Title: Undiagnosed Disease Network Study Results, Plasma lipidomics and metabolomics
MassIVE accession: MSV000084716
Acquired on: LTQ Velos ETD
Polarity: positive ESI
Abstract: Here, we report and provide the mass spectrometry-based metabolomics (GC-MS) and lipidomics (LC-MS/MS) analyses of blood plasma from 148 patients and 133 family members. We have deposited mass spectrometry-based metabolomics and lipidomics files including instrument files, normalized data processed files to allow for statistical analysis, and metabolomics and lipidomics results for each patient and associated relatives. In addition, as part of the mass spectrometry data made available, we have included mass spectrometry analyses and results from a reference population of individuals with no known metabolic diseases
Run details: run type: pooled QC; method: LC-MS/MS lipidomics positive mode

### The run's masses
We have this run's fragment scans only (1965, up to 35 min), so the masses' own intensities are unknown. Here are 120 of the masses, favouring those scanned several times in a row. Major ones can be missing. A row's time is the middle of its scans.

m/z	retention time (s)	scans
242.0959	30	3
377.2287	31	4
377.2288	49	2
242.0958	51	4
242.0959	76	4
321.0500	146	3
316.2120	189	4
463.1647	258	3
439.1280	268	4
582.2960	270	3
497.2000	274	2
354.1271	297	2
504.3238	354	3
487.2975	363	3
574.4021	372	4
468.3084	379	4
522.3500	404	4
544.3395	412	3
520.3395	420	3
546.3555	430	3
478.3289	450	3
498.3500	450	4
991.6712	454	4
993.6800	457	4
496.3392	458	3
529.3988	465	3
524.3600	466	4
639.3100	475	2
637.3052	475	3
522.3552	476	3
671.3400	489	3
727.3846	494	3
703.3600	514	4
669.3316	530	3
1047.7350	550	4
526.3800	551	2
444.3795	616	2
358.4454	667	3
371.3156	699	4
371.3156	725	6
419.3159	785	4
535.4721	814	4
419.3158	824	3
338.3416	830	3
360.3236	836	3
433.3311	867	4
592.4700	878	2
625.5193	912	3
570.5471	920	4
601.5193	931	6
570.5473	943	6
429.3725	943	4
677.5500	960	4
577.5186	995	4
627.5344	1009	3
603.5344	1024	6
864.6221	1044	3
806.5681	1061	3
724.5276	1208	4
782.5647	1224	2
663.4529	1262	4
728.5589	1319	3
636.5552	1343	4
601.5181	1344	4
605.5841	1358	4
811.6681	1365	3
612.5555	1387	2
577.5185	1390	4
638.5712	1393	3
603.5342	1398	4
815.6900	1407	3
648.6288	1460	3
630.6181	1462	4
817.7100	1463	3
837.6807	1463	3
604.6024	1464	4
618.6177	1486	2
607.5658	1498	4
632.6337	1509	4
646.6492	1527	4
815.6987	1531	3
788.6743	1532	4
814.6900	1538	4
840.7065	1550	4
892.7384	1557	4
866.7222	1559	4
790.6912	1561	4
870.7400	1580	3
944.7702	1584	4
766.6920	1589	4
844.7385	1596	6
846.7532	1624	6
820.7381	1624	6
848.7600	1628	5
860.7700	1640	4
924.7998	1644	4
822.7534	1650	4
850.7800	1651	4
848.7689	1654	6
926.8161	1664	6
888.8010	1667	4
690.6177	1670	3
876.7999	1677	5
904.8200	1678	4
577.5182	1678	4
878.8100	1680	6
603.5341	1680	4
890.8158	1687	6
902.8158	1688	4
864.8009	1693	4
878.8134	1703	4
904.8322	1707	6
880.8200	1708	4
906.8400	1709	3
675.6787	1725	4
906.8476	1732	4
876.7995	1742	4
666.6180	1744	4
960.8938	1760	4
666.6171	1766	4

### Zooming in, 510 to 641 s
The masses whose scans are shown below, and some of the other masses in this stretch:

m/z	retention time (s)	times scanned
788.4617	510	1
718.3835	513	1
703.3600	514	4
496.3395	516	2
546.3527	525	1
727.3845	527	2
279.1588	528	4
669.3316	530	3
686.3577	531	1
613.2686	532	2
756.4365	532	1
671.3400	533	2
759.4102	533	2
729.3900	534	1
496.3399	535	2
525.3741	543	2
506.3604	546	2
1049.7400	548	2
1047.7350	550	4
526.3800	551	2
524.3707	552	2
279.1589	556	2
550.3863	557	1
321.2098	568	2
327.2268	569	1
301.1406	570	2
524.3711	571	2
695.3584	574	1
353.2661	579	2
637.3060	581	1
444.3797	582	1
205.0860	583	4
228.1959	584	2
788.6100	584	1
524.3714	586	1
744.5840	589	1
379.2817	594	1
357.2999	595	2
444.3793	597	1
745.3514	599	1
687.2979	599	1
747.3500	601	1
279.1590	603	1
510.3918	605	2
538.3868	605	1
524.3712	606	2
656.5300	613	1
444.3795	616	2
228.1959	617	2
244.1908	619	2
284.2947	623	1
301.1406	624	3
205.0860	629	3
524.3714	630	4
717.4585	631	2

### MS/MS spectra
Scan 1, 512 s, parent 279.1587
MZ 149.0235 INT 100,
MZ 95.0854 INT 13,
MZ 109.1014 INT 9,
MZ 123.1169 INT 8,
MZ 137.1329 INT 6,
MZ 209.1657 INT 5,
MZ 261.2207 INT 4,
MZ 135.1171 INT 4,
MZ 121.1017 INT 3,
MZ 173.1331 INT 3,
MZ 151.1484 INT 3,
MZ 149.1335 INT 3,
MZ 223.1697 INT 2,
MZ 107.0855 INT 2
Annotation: C16H23O4+; most likely C16H22O4 as [M+H]+. No structure assigned. Estimated probability 0.95.

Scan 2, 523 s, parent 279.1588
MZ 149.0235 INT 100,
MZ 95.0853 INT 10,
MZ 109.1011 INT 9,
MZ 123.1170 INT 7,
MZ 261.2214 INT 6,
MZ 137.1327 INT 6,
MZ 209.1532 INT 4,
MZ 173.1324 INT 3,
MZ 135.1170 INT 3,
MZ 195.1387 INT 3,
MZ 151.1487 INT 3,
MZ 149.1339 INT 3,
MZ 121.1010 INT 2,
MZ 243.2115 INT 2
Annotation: C16H23O4+; most likely C16H22O4 as [M+H]+. No structure assigned. Estimated probability 0.95.

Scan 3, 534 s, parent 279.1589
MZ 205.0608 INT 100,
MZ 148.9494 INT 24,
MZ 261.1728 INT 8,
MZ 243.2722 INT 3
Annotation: Ion formula C16H23O4+; adduct and structure open. This scan alone may not settle the call. Much of the strong signal is not assigned to this ion.

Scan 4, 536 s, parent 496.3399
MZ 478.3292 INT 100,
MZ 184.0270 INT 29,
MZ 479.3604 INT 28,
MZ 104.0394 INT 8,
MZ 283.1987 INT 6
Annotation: Mass differences fit H2O to 478.3292. Ion formula probably C24H51NO7P+. Estimated probability 0.78.

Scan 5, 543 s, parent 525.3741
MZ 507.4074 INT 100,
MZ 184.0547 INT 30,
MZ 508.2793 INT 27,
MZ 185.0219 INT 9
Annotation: Ion formula probably C26H55NO7P+. What was isolated is the M+1 isotope of that ion.

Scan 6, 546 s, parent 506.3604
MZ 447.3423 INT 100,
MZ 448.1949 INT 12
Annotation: Ion formula C26H53NO6P+; adduct and structure open. This scan alone may not settle the call. Much of the strong signal is not assigned to this ion.

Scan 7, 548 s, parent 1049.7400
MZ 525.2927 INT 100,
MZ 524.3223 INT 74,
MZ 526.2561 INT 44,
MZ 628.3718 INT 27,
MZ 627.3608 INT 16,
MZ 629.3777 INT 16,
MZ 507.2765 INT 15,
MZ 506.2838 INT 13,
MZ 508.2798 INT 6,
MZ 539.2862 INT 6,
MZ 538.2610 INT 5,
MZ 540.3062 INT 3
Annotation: Ion formula probably C52H109N2O14P2+. What was isolated is the M+2 isotope of that ion.

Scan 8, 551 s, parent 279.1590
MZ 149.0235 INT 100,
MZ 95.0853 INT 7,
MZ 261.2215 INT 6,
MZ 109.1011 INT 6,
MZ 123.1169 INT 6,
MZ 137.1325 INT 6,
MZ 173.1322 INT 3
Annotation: Tentative: Dibutyl phthalate (C16H22O4, [M+H]+), c1(C(=O)OCCCC)ccccc1C(=O)OCCCC, or a close isomer.

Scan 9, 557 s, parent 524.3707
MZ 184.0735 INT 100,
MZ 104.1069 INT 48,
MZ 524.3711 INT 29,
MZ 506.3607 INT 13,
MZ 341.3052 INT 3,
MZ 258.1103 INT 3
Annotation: Level 3: LPC 18:0 | C26H54NO7P | [M+H]+.

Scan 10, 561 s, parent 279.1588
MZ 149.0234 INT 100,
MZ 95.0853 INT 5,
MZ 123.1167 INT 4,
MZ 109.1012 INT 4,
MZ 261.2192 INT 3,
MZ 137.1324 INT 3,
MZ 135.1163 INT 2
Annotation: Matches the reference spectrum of Dibutyl phthalate. Formula C16H22O4, ion [M+H]+, structure CCCCOC(=O)c1ccccc1C(=O)OCCCC. No standard was run, so an isomer is possible.

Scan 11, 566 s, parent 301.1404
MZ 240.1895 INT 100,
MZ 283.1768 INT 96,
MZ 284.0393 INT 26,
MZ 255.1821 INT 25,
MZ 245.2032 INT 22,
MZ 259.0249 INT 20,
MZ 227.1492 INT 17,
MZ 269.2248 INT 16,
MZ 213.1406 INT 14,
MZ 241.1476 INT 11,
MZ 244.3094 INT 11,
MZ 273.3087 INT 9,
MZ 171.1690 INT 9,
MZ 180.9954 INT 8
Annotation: Ion formula C16H22NaO4+; adduct and structure open. This ion alone may not settle the call. Much of the strong signal is not assigned to this ion.

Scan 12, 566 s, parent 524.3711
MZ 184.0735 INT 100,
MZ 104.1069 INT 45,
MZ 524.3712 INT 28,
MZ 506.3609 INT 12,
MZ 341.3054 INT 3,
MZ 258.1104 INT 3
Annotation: lysophosphatidylcholine; LPC 18:0; C26H54NO7P; [M+H]+.

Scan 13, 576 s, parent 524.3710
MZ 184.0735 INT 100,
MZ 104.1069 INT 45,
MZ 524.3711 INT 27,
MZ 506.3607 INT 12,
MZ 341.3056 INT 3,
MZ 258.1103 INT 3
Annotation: Lipid: LPC 18:0 (C26H54NO7P, [M+H]+).

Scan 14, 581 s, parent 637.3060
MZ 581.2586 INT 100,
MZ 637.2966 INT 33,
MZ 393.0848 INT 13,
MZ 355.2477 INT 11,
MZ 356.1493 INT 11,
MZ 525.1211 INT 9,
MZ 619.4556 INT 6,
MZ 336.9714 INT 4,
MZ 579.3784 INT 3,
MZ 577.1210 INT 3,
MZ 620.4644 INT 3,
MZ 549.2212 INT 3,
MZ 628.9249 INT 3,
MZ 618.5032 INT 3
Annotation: Ion formula probably C33H51O8P2+. This scan alone may not settle the call.

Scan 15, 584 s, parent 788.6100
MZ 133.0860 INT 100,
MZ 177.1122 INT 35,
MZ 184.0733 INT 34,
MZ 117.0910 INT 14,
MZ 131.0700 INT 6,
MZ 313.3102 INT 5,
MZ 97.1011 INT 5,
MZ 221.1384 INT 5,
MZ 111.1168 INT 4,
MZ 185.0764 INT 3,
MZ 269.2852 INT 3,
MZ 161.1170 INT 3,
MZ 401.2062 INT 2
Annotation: Fragments with one fitting formula: 133.0860 C6H13O3+, 131.0700 C6H11O3+, 117.0910 C6H13O2+, 97.1011 C7H13+. Often a marker: 133.0860 (polyethylene glycol unit); isomers are possible.

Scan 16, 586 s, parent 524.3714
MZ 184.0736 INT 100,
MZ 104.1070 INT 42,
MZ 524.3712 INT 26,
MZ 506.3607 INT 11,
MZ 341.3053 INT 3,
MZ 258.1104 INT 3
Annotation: Lipid: LPC 18:0 (C26H54NO7P, [M+H]+).

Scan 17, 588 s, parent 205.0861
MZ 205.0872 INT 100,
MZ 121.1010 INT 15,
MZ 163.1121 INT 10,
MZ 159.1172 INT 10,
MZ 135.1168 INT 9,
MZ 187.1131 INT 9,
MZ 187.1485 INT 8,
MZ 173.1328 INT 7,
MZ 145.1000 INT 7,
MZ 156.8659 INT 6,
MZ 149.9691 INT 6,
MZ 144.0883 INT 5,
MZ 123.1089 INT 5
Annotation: Ion formula probably C12H13O3+. This scan alone may not settle the call.

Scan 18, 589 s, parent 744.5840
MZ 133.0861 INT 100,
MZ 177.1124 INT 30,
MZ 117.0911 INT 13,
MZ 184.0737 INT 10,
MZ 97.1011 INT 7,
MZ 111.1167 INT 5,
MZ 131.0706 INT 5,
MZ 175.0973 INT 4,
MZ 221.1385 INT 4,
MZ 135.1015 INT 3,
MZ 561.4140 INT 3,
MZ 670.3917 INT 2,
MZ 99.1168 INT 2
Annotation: Tentatively CCCCCCCCCCCCCCCCOCCOCCOCCOCCOCCOCCOCCOCCOCCOCCOCCO or a related isomer (C38H78O12, [M+NH4]+). Estimated probability 0.62. Class: Organooxygen compounds.

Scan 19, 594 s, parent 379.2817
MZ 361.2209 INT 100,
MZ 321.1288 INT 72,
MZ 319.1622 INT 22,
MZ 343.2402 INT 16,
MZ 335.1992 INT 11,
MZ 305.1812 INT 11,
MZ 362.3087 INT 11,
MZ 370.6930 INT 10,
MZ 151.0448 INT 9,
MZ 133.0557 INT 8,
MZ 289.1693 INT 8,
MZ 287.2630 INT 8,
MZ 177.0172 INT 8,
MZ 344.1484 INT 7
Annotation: Ion formula C21H40NaO4+; adduct and structure open. This ion alone may not settle the call. Much of the strong signal is not assigned to this ion.

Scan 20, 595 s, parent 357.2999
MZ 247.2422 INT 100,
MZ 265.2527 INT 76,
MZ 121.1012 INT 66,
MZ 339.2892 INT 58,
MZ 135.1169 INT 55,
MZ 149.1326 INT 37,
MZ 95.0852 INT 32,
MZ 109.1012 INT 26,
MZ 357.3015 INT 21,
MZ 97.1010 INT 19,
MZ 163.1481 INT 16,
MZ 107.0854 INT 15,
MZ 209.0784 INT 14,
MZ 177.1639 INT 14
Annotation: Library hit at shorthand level: MG 18:1 | C21H40O4 | [M+H]+. Double-bond position and branching are not determined.

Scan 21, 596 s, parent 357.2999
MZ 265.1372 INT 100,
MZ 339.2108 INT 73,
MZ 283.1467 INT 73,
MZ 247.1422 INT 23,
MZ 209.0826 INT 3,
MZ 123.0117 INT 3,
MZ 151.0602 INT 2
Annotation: Ion formula C21H41O4+; adduct and structure open. This scan alone may not settle the call. Much of the strong signal is not assigned to this ion.

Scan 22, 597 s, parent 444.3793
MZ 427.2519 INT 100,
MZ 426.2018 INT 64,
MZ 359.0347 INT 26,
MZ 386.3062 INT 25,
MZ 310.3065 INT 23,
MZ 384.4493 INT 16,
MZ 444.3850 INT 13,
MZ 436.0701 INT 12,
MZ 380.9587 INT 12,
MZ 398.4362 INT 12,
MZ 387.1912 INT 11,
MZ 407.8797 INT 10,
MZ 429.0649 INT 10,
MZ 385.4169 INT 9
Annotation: Reads as siloxane background ion. This scan alone may not settle the call. Estimated probability 0.93.

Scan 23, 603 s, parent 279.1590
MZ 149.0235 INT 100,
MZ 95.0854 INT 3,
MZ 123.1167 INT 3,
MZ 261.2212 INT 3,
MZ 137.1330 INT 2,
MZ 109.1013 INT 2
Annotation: Tentatively Dibutyl phthalate, CCCCOC(=O)c1ccccc1C(=O)OCCCC or a related isomer (C16H22O4, [M+H]+). Estimated probability 0.52.

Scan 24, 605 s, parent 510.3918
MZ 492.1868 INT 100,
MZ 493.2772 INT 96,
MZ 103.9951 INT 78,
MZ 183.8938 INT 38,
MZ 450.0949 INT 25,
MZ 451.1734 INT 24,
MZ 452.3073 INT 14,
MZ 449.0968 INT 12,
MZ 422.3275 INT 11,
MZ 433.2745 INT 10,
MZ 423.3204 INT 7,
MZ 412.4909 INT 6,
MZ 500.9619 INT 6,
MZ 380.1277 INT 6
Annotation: Ion formula C26H57NO6P+; adduct and structure open. This scan alone may not settle the call. Much of the strong signal is not assigned to this ion.

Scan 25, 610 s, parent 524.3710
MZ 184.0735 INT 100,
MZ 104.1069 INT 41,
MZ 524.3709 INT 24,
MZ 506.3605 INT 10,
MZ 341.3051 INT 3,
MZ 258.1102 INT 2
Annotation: Fragments are those of a lysophosphatidylcholine. Mass fits LPC 18:0, C26H54NO7P, as [M+H]+.

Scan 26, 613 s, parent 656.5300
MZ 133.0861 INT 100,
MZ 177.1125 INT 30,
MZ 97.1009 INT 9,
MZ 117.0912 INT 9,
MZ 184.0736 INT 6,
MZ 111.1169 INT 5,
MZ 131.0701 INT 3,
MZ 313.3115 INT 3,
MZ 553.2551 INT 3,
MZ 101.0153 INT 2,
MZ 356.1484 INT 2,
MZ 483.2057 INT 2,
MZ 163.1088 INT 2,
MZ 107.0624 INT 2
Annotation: Tentatively CCCCCCCCCCCCCCCCOCCOCCOCCOCCOCCOCCOCCOCCOCCO or a related isomer (C34H70O10, [M+NH4]+). Estimated probability 0.62.

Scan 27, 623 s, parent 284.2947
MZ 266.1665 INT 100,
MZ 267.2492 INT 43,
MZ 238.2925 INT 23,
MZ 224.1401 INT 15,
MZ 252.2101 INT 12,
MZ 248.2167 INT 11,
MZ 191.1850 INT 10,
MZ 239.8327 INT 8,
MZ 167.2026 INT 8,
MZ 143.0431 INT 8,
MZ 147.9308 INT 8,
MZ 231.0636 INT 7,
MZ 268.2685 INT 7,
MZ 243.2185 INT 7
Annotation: Ion formula probably C18H38NO+. Much of the strong signal is not assigned to this ion.

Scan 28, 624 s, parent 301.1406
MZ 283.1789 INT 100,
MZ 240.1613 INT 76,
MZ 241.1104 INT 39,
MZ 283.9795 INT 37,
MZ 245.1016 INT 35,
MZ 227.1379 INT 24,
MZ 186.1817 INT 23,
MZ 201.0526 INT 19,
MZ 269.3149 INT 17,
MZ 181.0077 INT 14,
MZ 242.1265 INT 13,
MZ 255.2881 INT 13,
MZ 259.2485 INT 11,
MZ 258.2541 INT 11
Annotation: Ion formula C16H22NaO4+; adduct and structure open. This ion alone may not settle the call. Much of the strong signal is not assigned to this ion.

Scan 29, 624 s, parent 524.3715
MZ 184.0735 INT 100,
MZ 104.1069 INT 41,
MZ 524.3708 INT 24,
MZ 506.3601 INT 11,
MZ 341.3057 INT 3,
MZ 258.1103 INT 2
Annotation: Level 3: LPC 18:0 | C26H54NO7P | [M+H]+. Branching and the place of the chain on the backbone are not determined.

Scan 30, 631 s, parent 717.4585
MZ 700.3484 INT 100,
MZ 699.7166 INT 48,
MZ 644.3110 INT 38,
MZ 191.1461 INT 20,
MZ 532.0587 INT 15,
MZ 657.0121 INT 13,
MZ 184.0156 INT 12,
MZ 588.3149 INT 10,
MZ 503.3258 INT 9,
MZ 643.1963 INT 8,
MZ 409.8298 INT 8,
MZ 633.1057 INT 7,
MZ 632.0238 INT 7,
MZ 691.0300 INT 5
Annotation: Ion formula probably C42H61N4O6+. This scan alone may not settle the call. Much of the strong signal is not assigned to this ion.

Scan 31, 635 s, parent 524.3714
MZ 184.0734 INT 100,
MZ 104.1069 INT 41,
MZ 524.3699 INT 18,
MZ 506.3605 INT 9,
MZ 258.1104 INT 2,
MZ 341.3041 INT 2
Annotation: [M+H]+ of LPC 18:0, C26H54NO7P (rule-based lipid annotation).

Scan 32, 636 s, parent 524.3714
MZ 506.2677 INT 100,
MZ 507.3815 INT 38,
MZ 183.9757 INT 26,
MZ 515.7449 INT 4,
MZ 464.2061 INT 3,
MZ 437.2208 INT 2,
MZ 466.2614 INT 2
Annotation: Ion formula probably C26H55NO7P+. Much of the strong signal is not assigned to this ion.

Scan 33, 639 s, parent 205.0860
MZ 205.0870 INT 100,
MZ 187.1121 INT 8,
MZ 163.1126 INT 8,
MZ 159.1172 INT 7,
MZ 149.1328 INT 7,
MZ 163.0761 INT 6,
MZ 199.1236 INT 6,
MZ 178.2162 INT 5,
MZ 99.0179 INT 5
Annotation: Mass differences fit C2H2O to 163.0761. Ion formula probably C12H13O3+. This scan alone may not settle the call.

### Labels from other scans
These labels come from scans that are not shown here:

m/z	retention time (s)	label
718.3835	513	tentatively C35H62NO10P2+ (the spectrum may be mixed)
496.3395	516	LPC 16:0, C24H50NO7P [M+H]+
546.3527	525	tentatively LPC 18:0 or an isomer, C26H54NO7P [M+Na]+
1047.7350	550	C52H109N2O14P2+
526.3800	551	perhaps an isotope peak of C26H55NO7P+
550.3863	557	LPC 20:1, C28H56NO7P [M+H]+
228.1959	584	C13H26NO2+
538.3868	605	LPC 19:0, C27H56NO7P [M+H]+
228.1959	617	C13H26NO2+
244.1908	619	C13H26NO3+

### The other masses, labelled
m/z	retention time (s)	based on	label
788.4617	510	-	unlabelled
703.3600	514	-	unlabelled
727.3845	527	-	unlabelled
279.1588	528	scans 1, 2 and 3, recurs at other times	probably C16H22O4 [M+H]+ (perhaps background, or a peak's tail)
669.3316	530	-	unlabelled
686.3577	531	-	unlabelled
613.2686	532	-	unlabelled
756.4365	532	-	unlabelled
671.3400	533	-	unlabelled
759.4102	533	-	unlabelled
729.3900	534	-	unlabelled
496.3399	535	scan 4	tentatively C24H51NO7P+
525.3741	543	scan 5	perhaps an isotope peak of C26H55NO7P+
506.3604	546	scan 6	probably C26H53NO6P+ (the spectrum may be mixed)
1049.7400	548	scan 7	perhaps an isotope peak of C52H109N2O14P2+
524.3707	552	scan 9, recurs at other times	LPC 18:0, C26H54NO7P [M+H]+ (perhaps background, or a peak's tail)
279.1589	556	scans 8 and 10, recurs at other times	putatively Dibutyl phthalate or an isomer, C16H22O4 [M+H]+, usually a lab contaminant (perhaps background, or a peak's tail)
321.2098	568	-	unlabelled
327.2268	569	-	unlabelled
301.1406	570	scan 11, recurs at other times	probably C16H22NaO4+ (the spectrum may be mixed) (perhaps background, or a peak's tail)
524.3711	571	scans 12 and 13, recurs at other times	LPC 18:0, C26H54NO7P [M+H]+ (perhaps background, or a peak's tail)
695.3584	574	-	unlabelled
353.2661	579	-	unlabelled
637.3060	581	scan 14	tentatively C33H51O8P2+
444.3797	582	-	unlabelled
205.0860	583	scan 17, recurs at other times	tentatively C12H13O3+ (perhaps background, or a peak's tail)
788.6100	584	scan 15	unlabelled
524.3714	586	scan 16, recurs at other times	LPC 18:0, C26H54NO7P [M+H]+ (perhaps background, or a peak's tail)
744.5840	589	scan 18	tentatively CCCCCCCCCCCCCCCCOCCOCCOCCOCCOCCOCCOCCOCCOCCOCCOCCO or an isomer, C38H78O12 [M+NH4]+, usually a lab contaminant
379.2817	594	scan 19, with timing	probably [M+Na]+ of the molecule that gives 357.2999 (putatively MG 18:1)
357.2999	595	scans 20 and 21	putatively MG 18:1, C21H40O4 [M+H]+
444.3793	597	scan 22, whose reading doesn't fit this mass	unlabelled
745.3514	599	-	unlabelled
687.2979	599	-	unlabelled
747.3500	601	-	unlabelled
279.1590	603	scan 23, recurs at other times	tentatively Dibutyl phthalate or an isomer, C16H22O4 [M+H]+, usually a lab contaminant (perhaps background, or a peak's tail)
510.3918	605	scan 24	probably C26H57NO6P+ (the spectrum may be mixed)
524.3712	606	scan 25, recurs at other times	LPC 18:0, C26H54NO7P [M+H]+ (perhaps background, or a peak's tail)
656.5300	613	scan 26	tentatively CCCCCCCCCCCCCCCCOCCOCCOCCOCCOCCOCCOCCOCCOCCO or an isomer, C34H70O10 [M+NH4]+, usually a lab contaminant
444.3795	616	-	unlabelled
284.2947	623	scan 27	tentatively C18H38NO+ (the spectrum may be mixed)
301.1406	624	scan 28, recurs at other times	probably C16H22NaO4+ (the spectrum may be mixed) (perhaps background, or a peak's tail)
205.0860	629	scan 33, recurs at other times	tentatively C12H13O3+ (perhaps background, or a peak's tail)
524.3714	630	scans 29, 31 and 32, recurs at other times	LPC 18:0, C26H54NO7P [M+H]+ (perhaps background, or a peak's tail)
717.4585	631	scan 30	tentatively C42H61N4O6+ (the spectrum may be mixed)

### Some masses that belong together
- At 595 s, 2 masses probably come from one molecule, putatively MG 18:1 (C21H40O4): 357.2999 [M+H]+ and 379.2817 [M+Na]+.